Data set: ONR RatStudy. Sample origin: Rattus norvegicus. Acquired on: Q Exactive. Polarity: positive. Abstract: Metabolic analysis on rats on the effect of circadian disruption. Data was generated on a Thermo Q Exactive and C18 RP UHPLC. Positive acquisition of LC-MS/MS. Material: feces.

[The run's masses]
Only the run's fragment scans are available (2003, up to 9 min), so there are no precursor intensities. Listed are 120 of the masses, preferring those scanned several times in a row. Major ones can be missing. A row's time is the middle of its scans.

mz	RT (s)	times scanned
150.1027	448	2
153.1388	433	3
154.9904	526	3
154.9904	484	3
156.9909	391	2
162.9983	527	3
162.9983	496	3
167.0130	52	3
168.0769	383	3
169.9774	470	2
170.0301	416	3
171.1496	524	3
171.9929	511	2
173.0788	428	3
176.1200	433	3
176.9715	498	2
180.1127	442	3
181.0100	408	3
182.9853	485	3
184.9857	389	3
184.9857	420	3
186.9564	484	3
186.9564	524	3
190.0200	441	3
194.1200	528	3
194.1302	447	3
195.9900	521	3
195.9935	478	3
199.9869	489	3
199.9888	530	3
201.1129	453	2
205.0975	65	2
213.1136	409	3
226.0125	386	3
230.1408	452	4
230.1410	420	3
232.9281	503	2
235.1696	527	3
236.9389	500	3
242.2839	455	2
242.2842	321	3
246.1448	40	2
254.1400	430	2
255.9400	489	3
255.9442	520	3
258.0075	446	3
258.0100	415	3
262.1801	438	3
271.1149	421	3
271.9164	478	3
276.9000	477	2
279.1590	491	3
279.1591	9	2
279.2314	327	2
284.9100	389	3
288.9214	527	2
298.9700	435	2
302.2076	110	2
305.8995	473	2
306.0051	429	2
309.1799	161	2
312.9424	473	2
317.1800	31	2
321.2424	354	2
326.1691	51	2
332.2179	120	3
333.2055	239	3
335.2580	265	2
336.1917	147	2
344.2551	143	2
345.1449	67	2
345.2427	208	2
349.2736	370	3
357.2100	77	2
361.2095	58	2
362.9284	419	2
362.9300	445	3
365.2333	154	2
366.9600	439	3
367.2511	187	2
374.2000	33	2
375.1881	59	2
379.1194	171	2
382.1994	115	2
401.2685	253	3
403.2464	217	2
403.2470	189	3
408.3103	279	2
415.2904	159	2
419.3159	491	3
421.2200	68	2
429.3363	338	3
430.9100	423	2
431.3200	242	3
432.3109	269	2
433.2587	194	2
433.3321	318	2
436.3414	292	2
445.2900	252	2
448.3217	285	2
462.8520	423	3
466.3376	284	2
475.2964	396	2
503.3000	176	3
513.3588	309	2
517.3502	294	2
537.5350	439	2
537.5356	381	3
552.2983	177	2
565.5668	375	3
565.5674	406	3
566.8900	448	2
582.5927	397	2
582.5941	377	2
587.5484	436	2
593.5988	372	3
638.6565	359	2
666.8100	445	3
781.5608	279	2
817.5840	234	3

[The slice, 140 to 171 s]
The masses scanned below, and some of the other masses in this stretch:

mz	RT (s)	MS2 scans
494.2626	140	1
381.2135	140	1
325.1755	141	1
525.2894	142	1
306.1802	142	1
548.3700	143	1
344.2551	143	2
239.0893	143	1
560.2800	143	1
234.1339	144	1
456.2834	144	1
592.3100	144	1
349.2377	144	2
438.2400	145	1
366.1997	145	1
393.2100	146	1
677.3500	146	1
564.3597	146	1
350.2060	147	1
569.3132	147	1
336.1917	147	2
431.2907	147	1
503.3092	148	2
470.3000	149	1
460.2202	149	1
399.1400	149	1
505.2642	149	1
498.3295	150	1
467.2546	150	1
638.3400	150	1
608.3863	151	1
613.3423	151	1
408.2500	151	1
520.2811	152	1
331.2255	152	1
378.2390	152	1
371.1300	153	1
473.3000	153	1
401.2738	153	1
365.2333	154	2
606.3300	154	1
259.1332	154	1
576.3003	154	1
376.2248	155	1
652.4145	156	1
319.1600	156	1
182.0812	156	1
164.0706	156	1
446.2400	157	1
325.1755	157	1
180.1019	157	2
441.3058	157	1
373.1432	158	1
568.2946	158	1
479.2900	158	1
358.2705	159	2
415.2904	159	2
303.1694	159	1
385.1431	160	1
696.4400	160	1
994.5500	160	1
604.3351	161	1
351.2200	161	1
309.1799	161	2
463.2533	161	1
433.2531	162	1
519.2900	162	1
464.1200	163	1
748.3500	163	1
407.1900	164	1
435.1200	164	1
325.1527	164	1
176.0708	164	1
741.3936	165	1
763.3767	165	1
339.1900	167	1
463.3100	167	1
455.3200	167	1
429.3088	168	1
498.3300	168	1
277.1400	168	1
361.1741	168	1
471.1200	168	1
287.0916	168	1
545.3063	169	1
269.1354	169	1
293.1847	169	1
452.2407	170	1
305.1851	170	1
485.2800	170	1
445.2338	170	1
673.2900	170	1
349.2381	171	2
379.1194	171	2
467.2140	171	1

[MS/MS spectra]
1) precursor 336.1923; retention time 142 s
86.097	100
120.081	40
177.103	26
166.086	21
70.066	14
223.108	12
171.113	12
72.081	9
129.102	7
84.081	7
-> [M+H]+ of C17H25N3O4; a weak lead is Ile-Gly-Phe, CCC(C)C(N)C(=O)NCC(=O)NC(Cc1ccccc1)C(=O)O or something close to it. Likely class: Polypeptides.
Annotated peaks: 223.108 = C11H15N2O3+; 177.103 = C10H13N2O+; 171.113 = C8H15N2O2+; 166.086 = C9H12NO2+; 129.102 = C6H13N2O+; 120.081 = C8H10N+; 86.097 = C5H12N+; 84.081 = C5H10N+; 72.081 = C4H10N+; 70.066 = C4H8N+

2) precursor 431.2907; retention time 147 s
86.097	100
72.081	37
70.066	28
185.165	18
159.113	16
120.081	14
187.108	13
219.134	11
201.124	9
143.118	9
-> Formula candidates: C25H39N2O4+ 0.37. By mass alone: 120.081 C8H10N+, 86.097 C5H12N+, 72.081 C4H10N+, 70.066 C4H8N+.

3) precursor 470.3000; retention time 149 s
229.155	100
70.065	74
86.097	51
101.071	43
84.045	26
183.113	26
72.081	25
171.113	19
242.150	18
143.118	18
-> Likely formula C22H39N5O6 ([M+H]+, ion C22H40N5O6+).
Annotated peaks: 242.150 = C11H20N3O3+; 229.155 = C11H21N2O3+; 183.113 = C9H15N2O2+; 171.113 = C8H15N2O2+; 143.118 = C7H15N2O+; 101.071 = C4H9N2O+; 86.097 = C5H12N+; 84.045 = C4H6NO+; 72.081 = C4H10N+; 70.065 = C4H8N+

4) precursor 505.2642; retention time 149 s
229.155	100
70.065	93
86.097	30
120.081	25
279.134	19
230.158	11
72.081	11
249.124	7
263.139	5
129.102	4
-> Likely formula C25H36N4O7 ([M+H]+, ion C25H37N4O7+).
Annotated peaks: 279.134 = C14H19N2O4+; 263.139 = C14H19N2O3+; 249.124 = C13H17N2O3+; 229.155 = C11H21N2O3+; 120.081 = C8H10N+; 86.097 = C5H12N+; 72.081 = C4H10N+; 70.065 = C4H8N+

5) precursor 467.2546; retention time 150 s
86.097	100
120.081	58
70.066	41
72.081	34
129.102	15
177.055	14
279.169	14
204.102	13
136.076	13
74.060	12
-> Formula candidates: C27H35N2O5+ 0.44. By mass alone: 120.081 C8H10N+, 86.097 C5H12N+, 74.060 C3H8NO+, 72.081 C4H10N+, 70.066 C4H8N+.

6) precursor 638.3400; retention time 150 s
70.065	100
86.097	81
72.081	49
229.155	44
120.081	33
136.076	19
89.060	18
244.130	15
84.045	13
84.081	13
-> By mass alone: 120.081 C8H10N+, 89.060 C4H9O2+, 86.097 C5H12N+, 84.081 C5H10N+, 84.045 C4H6NO+, 72.081 C4H10N+, 70.065 C4H8N+.

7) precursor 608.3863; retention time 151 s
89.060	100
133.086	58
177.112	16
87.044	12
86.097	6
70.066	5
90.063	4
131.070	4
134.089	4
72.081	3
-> The ion is C26H58NO14+. Likely class: Organooxygen compounds.
Annotated peaks: 177.112 = C8H17O4+; 133.086 = C6H13O3+; 89.060 = C4H9O2+; 87.044 = C4H7O2+

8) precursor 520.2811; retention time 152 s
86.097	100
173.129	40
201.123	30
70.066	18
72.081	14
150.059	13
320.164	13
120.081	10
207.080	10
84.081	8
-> Likely formula C22H41N5O7S ([M+H]+, ion C22H42N5O7S+). Likely class: Polypeptides.
Annotated peaks: 320.164 = C13H26N3O4S+; 201.123 = C9H17N2O3+; 173.129 = C8H17N2O2+; 150.059 = C5H12NO2S+; 120.081 = C8H10N+; 86.097 = C5H12N+; 84.081 = C5H10N+; 72.081 = C4H10N+; 70.066 = C4H8N+

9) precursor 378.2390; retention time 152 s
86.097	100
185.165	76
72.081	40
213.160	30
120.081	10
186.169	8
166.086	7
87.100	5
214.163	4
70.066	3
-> Likely formula C20H31N3O4 ([M+H]+, ion C20H32N3O4+). Likely class: Polypeptides.
Annotated peaks: 213.160 = C11H21N2O2+; 185.165 = C10H21N2O+; 166.086 = C9H12NO2+; 120.081 = C8H10N+; 86.097 = C5H12N+; 72.081 = C4H10N+
Structure candidates for C20H31N3O4 [M+H]+, most likely first: Ile-Val-Phe, CCC(C)C(N)C(=O)NC(C(=O)NC(Cc1ccccc1)C(=O)O)C(C)C (44%); Leu-Val-Phe, CC(C)CC(N)C(=O)NC(C(=O)NC(Cc1ccccc1)C(=O)O)C(C)C (4%); Val-Ile-Phe, CCC(C)C(NC(=O)C(N)C(C)C)C(=O)NC(Cc1ccccc1)C(=O)O (3%); not listed (49%)

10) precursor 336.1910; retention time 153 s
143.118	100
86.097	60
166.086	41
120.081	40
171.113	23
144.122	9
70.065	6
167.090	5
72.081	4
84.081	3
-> Likely formula C17H25N3O4 ([M+H]+, ion C17H26N3O4+).
Annotated peaks: 171.113 = C8H15N2O2+; 166.086 = C9H12NO2+; 143.118 = C7H15N2O+; 120.081 = C8H10N+; 86.097 = C5H12N+; 70.065 = C4H8N+
Structure candidates for C17H25N3O4 [M+H]+, most likely first: Gly-Leu-Phe, CC(C)CC(NC(=O)CN)C(=O)NC(Cc1ccccc1)C(=O)O (20%); Leu-Gly-Phe, CC(C)CC(N)C(=O)NCC(=O)NC(Cc1ccccc1)C(=O)O (5%); Val-Ala-Phe, CC(NC(=O)C(N)C(C)C)C(=O)NC(Cc1ccccc1)C(=O)O (4%); not listed (71%)

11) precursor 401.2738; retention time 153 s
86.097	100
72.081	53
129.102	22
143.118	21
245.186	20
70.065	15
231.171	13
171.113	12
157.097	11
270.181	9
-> Likely formula C19H36N4O5 ([M+H]+, ion C19H37N4O5+). Likely class: Polypeptides.
Annotated peaks: 270.181 = C13H24N3O3+; 245.186 = C12H25N2O3+; 231.171 = C11H23N2O3+; 171.113 = C8H15N2O2+; 157.097 = C7H13N2O2+; 143.118 = C7H15N2O+; 129.102 = C6H13N2O+; 86.097 = C5H12N+; 72.081 = C4H10N+; 70.065 = C4H8N+

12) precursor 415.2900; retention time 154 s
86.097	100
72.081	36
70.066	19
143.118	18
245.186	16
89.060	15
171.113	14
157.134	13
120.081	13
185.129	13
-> Likely formula C20H38N4O5 ([M+H]+, ion C20H39N4O5+). Likely class: Polypeptides.
Annotated peaks: 245.186 = C12H25N2O3+; 185.129 = C9H17N2O2+; 171.113 = C8H15N2O2+; 157.134 = C8H17N2O+; 143.118 = C7H15N2O+; 120.081 = C8H10N+; 86.097 = C5H12N+; 72.081 = C4H10N+; 70.066 = C4H8N+

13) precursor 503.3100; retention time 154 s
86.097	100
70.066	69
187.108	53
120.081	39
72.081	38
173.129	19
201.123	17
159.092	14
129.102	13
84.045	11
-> Formula candidates: C28H43N2O6+ 0.11. By mass alone: 159.092 C10H11N2+, 120.081 C8H10N+, 86.097 C5H12N+, 84.045 C4H6NO+, 72.081 C4H10N+, 70.066 C4H8N+.

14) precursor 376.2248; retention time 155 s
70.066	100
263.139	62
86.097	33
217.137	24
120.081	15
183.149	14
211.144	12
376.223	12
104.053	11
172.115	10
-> Likely formula C20H29N3O4 ([M+H]+, ion C20H30N3O4+).
Annotated peaks: 376.223 = C20H30N3O4+ precursor; 263.139 = C14H19N2O3+; 211.144 = C11H19N2O2+; 183.149 = C10H19N2O+; 120.081 = C8H10N+; 86.097 = C5H12N+; 70.066 = C4H8N+

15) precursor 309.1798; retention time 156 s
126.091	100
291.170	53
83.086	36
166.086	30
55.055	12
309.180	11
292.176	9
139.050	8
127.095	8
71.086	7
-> Likely formula C16H24N2O4 ([M+H]+, ion C16H25N2O4+). Likely class: Carboxylic acids and derivatives. This scan alone may not settle the call.
Annotated peaks: 309.180 = C16H25N2O4+ precursor; 291.170 = C16H23N2O3+ (H2O lost); 166.086 = C9H12NO2+; 139.050 = C6H7N2O2+; 126.091 = C7H12NO+; 83.086 = C6H11+; 71.086 = C5H11+; 55.055 = C4H7+
Structure candidates for C16H24N2O4 [M+H]+, most likely first: COC(=O)C(CC(C)C)NC(=O)C(N)Cc1ccc(O)cc1 (in silico) (17%); not listed (83%)

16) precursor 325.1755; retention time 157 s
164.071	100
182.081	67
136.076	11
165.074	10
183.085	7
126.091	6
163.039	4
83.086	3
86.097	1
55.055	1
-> Tentative composition C16H25N2O5+. This spectrum alone may not be enough to confirm it.
Annotated peaks: 182.081 = C9H12NO3+; 164.071 = C9H10NO2+; 136.076 = C8H10NO+; 126.091 = C7H12NO+

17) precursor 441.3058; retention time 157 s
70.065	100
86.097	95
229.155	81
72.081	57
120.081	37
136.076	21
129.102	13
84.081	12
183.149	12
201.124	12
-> Likely formula C22H40N4O5 ([M+H]+, ion C22H41N4O5+). Likely class: Polypeptides.
Annotated peaks: 229.155 = C11H21N2O3+; 201.124 = C9H17N2O3+; 183.149 = C10H19N2O+; 136.076 = C8H10NO+; 129.102 = C6H13N2O+; 120.081 = C8H10N+; 86.097 = C5H12N+; 84.081 = C5H10N+; 72.081 = C4H10N+; 70.065 = C4H8N+

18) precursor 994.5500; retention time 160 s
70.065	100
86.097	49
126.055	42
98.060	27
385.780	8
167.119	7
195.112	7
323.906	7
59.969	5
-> By mass alone: 167.119 C9H15N2O+, 98.060 C5H8NO+, 86.097 C5H12N+, 70.065 C4H8N+.

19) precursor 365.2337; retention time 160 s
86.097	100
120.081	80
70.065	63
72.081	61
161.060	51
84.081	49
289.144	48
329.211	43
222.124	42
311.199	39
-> By mass alone: 120.081 C8H10N+, 86.097 C5H12N+, 84.081 C5H10N+, 72.081 C4H10N+, 70.065 C4H8N+.

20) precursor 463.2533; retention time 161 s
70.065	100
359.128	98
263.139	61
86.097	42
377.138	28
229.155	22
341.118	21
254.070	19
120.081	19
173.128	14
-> By mass alone: 120.081 C8H10N+, 86.097 C5H12N+, 70.065 C4H8N+.

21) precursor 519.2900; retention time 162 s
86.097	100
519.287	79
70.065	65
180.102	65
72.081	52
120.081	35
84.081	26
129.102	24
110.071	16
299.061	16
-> By mass alone: 120.081 C8H10N+, 86.097 C5H12N+, 84.081 C5H10N+, 72.081 C4H10N+, 70.065 C4H8N+.

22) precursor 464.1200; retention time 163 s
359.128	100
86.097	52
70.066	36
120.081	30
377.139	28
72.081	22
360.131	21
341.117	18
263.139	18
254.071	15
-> By mass alone: 120.081 C8H10N+, 86.097 C5H12N+, 72.081 C4H10N+, 70.066 C4H8N+.

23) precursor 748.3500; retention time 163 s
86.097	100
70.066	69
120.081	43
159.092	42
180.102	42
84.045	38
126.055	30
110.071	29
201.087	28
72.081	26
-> Formula candidates: C29H50N9O14+ 0.15. By mass alone: 159.092 C10H11N2+, 120.081 C8H10N+, 86.097 C5H12N+, 84.045 C4H6NO+, 72.081 C4H10N+, 70.066 C4H8N+.

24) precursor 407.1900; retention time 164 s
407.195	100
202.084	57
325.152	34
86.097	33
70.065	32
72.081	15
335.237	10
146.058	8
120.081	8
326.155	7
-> By mass alone: 120.081 C8H10N+, 86.097 C5H12N+, 72.081 C4H10N+, 70.065 C4H8N+.

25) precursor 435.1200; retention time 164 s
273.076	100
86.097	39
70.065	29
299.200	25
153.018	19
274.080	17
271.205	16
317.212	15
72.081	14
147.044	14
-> By mass alone: 86.097 C5H12N+, 72.081 C4H10N+, 70.065 C4H8N+.

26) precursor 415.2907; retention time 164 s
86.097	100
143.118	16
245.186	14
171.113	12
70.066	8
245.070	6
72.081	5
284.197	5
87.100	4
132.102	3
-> [M+H]+ of C20H38N4O5; a weak lead is CC(C)CC(NC(=O)C(CC(C)C)NC(=O)C(NC(=O)C(C)N)C(C)C)C(=O)O or something close to it. Likely class: Polypeptides.
Annotated peaks: 284.197 = C14H26N3O3+; 245.186 = C12H25N2O3+; 171.113 = C8H15N2O2+; 143.118 = C7H15N2O+; 86.097 = C5H12N+; 72.081 = C4H10N+; 70.066 = C4H8N+

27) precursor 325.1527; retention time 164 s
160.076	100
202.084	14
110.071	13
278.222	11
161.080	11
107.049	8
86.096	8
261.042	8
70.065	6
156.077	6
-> Tentative composition C17H22N2NaO3+. Another ion of the same compound would help confirm this.
Annotated peaks: 202.084 = C10H13NNaO2+; 160.076 = C10H10NO+; 107.049 = C7H7O+; 86.096 = C5H12N+; 70.065 = C4H8N+

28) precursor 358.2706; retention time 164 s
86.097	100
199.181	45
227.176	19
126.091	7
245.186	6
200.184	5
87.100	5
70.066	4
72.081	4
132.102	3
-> Likely formula C18H35N3O4 ([M+H]+, ion C18H36N3O4+).
Annotated peaks: 245.186 = C12H25N2O3+; 227.176 = C12H23N2O2+; 199.181 = C11H23N2O+; 126.091 = C7H12NO+; 86.097 = C5H12N+; 72.081 = C4H10N+; 70.066 = C4H8N+
Structure candidates for C18H35N3O4 [M+H]+, most likely first: Leu-leu-leu, CC(C)CC(N)C(=O)NC(CC(C)C)C(=O)NC(CC(C)C)C(=O)O (15%); Ile-Ile-Ile, CCC(C)C(N)C(=O)NC(C(=O)NC(C(=O)O)C(C)CC)C(C)CC (4%); not listed (81%)

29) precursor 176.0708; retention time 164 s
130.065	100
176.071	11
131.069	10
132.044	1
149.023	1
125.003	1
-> [M+H]+ of C10H9NO2; best candidate, uncertain: Indole-3-acetic acid, O=C(O)Cc1c[nH]c2ccccc12. Likely class: Indoles and derivatives.
Annotated peaks: 176.071 = C10H10NO2+ precursor; 130.065 = C9H8N+ (CH2O2 lost)
Structure candidates for C10H9NO2 [M+H]+, most likely first: Indole-3-acetic acid, O=C(O)Cc1c[nH]c2ccccc12 (51%); not listed (49%)

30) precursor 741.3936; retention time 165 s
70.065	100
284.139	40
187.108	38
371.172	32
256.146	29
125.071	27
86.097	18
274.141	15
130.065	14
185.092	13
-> Likely formula C36H52N8O9 ([M+H]+, ion C36H53N8O9+). Likely class: Polypeptides.
Annotated peaks: 284.139 = C16H18N3O2+; 187.108 = C8H15N2O3+; 185.092 = C8H13N2O3+; 130.065 = C9H8N+; 125.071 = C6H9N2O+; 86.097 = C5H12N+; 70.065 = C4H8N+

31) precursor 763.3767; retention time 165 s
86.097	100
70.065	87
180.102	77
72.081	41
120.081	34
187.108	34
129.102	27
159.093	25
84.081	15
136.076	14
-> Comes out with scan 30, and the two masses fit one molecule, C36H52N8O9, as [M+H]+ there and [M+Na]+ here. That would make the ion C36H52N8NaO9+.
Annotated peaks: 187.108 = C8H15N2O3+; 180.102 = C10H14NO2+; 159.093 = C10H11N2+; 136.076 = C8H10NO+; 129.102 = C6H13N2O+; 120.081 = C8H10N+; 86.097 = C5H12N+; 84.081 = C5H10N+; 72.081 = C4H10N+; 70.065 = C4H8N+

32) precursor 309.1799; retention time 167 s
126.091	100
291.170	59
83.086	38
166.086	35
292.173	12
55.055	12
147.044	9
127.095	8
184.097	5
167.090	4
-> Tentative composition C16H25N2O4+. This spectrum alone may not be enough to confirm it.
Annotated peaks: 291.170 = C16H23N2O3+ (H2O lost); 184.097 = C9H14NO3+; 166.086 = C9H12NO2+; 147.044 = C9H7O2+; 126.091 = C7H12NO+; 83.086 = C6H11+; 55.055 = C4H7+

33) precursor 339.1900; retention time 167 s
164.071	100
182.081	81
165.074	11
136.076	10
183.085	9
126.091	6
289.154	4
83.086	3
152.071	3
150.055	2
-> Formula candidates: C17H27N2O5+ 0.15.

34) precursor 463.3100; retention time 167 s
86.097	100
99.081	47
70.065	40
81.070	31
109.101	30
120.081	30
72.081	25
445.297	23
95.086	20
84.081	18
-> Tentative composition C21H43N4O7+. Another ion of the same compound would help confirm this.
Annotated peaks: 120.081 = C8H10N+; 109.101 = C8H13+; 99.081 = C6H11O+; 95.086 = C7H11+; 86.097 = C5H12N+; 84.081 = C5H10N+; 81.070 = C6H9+; 72.081 = C4H10N+; 70.065 = C4H8N+

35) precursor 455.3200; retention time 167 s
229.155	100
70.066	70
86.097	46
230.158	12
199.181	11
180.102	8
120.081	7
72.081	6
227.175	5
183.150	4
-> Likely formula C23H42N4O5 ([M+H]+, ion C23H43N4O5+). Likely class: Polypeptides.
Annotated peaks: 229.155 = C11H21N2O3+; 227.175 = C12H23N2O2+; 199.181 = C11H23N2O+; 183.150 = C10H19N2O+; 180.102 = C10H14NO2+; 120.081 = C8H10N+; 86.097 = C5H12N+; 72.081 = C4H10N+; 70.066 = C4H8N+

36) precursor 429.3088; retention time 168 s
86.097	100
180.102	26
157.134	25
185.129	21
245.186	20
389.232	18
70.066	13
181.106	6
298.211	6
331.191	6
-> Likely formula C21H40N4O5 ([M+H]+, ion C21H41N4O5+). Likely class: Polypeptides.
Annotated peaks: 298.211 = C15H28N3O3+; 245.186 = C12H25N2O3+; 185.129 = C9H17N2O2+; 180.102 = C10H14NO2+; 157.134 = C8H17N2O+; 86.097 = C5H12N+; 70.066 = C4H8N+

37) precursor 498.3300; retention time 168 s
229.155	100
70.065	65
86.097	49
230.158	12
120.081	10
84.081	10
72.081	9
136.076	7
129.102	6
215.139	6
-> Tentative composition C24H44N5O6+.
Annotated peaks: 229.155 = C11H21N2O3+; 215.139 = C10H19N2O3+; 136.076 = C8H10NO+; 129.102 = C6H13N2O+; 120.081 = C8H10N+; 86.097 = C5H12N+; 84.081 = C5H10N+; 72.081 = C4H10N+; 70.065 = C4H8N+

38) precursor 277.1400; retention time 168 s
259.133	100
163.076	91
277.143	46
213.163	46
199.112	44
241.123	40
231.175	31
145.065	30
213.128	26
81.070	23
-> Tentative composition C14H22NaO4+. This spectrum alone may not be enough to confirm it.

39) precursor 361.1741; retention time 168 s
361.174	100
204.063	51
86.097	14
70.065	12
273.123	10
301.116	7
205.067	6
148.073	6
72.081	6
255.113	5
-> Tentative composition C17H26N2NaO5+. Another ion of the same compound would help confirm this.
Annotated peaks: 361.174 = C17H26N2NaO5+ precursor; 301.116 = C14H18N2NaO4+ (C3H8O lost); 273.123 = C15H17N2O3+; 255.113 = C15H15N2O2+; 204.063 = C9H11NNaO3+; 148.073 = C7H11NNaO+; 86.097 = C5H12N+; 72.081 = C4H10N+; 70.065 = C4H8N+

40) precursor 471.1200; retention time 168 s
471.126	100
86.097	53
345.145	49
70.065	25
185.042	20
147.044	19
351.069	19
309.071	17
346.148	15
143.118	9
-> By mass alone: 86.097 C5H12N+, 70.065 C4H8N+.

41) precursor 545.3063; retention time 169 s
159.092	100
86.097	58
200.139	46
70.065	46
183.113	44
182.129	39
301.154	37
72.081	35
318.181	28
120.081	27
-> Likely formula C27H40N6O6 ([M+H]+, ion C27H41N6O6+).
Annotated peaks: 318.181 = C17H24N3O3+; 301.154 = C17H21N2O3+; 200.139 = C9H18N3O2+; 183.113 = C9H15N2O2+; 182.129 = C9H16N3O+; 159.092 = C10H11N2+; 120.081 = C8H10N+; 86.097 = C5H12N+; 72.081 = C4H10N+; 70.065 = C4H8N+
Structure candidates for C27H40N6O6 [M+H]+, most likely first: CC(C)CC(NC(=O)C(Cc1c[nH]c2ccccc12)NC(=O)C(NC(=O)C(N)CCC(N)=O)C(C)C)C(=O)O (in silico) (11%); CCC(C)C(NC(=O)C(Cc1c[nH]c2ccccc12)NC(=O)C(NC(=O)C(N)CCC(N)=O)C(C)C)C(=O)O (in silico) (4%); not listed (85%)

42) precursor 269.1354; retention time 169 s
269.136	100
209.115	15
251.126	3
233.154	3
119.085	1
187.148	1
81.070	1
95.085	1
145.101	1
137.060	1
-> Tentative composition C12H22NaO5+.
Annotated peaks: 269.136 = C12H22NaO5+ precursor; 251.126 = C12H20NaO4+ (H2O lost); 209.115 = C10H18NaO3+ (C2H4O2 lost); 145.101 = C11H13+; 137.060 = C8H9O2+; 119.085 = C9H11+; 95.085 = C7H11+; 81.070 = C6H9+

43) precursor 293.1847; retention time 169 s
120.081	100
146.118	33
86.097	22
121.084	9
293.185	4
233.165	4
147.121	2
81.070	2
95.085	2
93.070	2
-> Likely formula C16H24N2O3 ([M+H]+, ion C16H25N2O3+). Likely class: Carboxylic acids and derivatives.
Annotated peaks: 293.185 = C16H25N2O3+ precursor; 146.118 = C7H16NO2+; 120.081 = C8H10N+; 86.097 = C5H12N+
Structure candidates for C16H24N2O3 [M+H]+, most likely first: COC(=O)C(CC(C)C)NC(=O)C(N)Cc1ccccc1 (46%); COC(=O)C(Cc1ccccc1)NC(=O)C(N)CC(C)C (7%); CCC(C)C(NC(=O)C(N)Cc1ccccc1)C(=O)OC (in silico) (3%); not listed (44%)

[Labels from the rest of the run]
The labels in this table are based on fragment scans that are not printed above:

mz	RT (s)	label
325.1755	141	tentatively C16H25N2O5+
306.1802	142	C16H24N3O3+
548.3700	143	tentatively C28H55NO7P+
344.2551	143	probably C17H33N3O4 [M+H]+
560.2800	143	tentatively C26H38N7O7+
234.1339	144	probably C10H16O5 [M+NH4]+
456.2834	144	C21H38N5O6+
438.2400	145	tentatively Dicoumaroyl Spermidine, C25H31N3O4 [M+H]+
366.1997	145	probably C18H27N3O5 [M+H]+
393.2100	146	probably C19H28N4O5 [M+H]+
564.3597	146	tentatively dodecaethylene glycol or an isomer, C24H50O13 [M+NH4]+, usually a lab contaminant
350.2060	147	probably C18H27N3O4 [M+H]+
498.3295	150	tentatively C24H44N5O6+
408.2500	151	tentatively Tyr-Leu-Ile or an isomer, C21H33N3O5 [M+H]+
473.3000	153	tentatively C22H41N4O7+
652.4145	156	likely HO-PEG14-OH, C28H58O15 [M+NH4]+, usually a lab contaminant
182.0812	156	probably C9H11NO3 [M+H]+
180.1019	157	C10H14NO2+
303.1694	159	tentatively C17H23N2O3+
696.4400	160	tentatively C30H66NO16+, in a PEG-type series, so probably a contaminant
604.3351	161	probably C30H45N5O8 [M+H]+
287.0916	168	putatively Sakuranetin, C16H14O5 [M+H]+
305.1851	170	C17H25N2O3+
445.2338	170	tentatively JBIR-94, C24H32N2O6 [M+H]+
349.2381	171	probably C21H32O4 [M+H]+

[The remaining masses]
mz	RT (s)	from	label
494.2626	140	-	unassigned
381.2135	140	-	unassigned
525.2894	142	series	probably a PEG-type polymer or detergent, one of a series 44.026 Da apart in neutral mass
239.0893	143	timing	probably [M+Na]+ of the molecule that gives 234.1339 (C10H16O5)
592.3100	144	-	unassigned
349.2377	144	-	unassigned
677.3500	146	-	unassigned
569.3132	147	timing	probably [M+Na]+ of the molecule that gives 564.3597 (tentatively dodecaethylene glycol or an isomer), usually a lab contaminant
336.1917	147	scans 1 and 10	tentatively Ile-Gly-Phe or an isomer, C17H25N3O4 [M+H]+
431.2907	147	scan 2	unassigned
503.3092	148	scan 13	unassigned
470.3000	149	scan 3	probably C22H39N5O6 [M+H]+
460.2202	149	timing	probably [M+Na]+ of the molecule that gives 438.2400 (tentatively Dicoumaroyl Spermidine)
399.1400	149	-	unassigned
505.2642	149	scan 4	probably C25H36N4O7 [M+H]+
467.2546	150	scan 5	unassigned
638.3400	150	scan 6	unassigned
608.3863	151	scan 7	C26H58NO14+, in a PEG-type series, so probably a contaminant
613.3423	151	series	probably a PEG-type polymer or detergent, one of a series 44.026 Da apart in neutral mass
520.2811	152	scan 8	probably C22H41N5O7S [M+H]+
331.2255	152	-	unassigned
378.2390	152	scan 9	probably C20H31N3O4 [M+H]+
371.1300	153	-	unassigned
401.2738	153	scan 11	probably C19H36N4O5 [M+H]+
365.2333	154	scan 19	unassigned
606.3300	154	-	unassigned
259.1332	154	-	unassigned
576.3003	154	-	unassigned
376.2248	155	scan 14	probably C20H29N3O4 [M+H]+
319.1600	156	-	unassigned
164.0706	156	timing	probably [M+H-H2O]+ of the molecule that gives 182.0812 (C9H11NO3)
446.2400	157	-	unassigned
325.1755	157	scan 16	tentatively C16H25N2O5+
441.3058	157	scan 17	probably C22H40N4O5 [M+H]+
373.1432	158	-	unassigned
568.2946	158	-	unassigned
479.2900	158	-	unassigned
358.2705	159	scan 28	probably C18H35N3O4 [M+H]+
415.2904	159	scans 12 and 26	tentatively CC(C)CC(NC(=O)C(CC(C)C)NC(=O)C(NC(=O)C(C)N)C(C)C)C(=O)O or an isomer, C20H38N4O5 [M+H]+
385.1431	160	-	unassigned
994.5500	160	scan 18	unassigned
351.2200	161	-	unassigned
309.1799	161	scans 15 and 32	probably C16H24N2O4 [M+H]+
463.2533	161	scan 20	unassigned
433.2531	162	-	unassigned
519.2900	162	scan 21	unassigned
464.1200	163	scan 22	unassigned
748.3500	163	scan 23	unassigned
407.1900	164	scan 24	unassigned
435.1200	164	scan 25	unassigned
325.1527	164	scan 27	tentatively C17H22N2NaO3+
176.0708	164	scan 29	tentatively Indole-3-acetic acid, C10H9NO2 [M+H]+
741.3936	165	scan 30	probably C36H52N8O9 [M+H]+
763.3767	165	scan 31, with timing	probably [M+Na]+ of the molecule that gives 741.3936 (C36H52N8O9)
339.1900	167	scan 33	unassigned
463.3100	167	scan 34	tentatively C21H43N4O7+
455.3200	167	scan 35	probably C23H42N4O5 [M+H]+
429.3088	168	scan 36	probably C21H40N4O5 [M+H]+
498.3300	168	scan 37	tentatively C24H44N5O6+
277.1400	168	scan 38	tentatively C14H22NaO4+
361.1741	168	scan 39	tentatively C17H26N2NaO5+
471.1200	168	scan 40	unassigned
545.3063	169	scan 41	probably C27H40N6O6 [M+H]+
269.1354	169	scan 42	tentatively C12H22NaO5+
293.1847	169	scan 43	probably C16H24N2O3 [M+H]+
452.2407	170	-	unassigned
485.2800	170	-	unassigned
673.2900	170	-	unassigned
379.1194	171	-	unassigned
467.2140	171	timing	probably [M+Na]+ of the molecule that gives 445.2338 (tentatively JBIR-94)

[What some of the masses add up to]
- At 144 s, 2 masses probably come from one molecule, C10H16O5: 234.1339 [M+NH4]+ and 239.0893 [M+Na]+.
- At 145 s, 2 masses probably come from one molecule, tentatively Dicoumaroyl Spermidine (C25H31N3O4): 438.2400 [M+H]+ and 460.2202 [M+Na]+.
- At 146 s, 2 masses probably come from one molecule, tentatively dodecaethylene glycol or an isomer (C24H50O13), usually a lab contaminant: 564.3597 [M+NH4]+ and 569.3132 [M+Na]+.
- At 156 s, 2 masses probably come from one molecule, C9H11NO3: 182.0812 [M+H]+ and 164.0706 [M+H-H2O]+.
- At 165 s, 2 masses probably come from one molecule, C36H52N8O9: 741.3936 [M+H]+ and 763.3767 [M+Na]+.
- At 170 s, 2 masses probably come from one molecule, tentatively JBIR-94 (C24H32N2O6): 445.2338 [M+H]+ and 467.2140 [M+Na]+.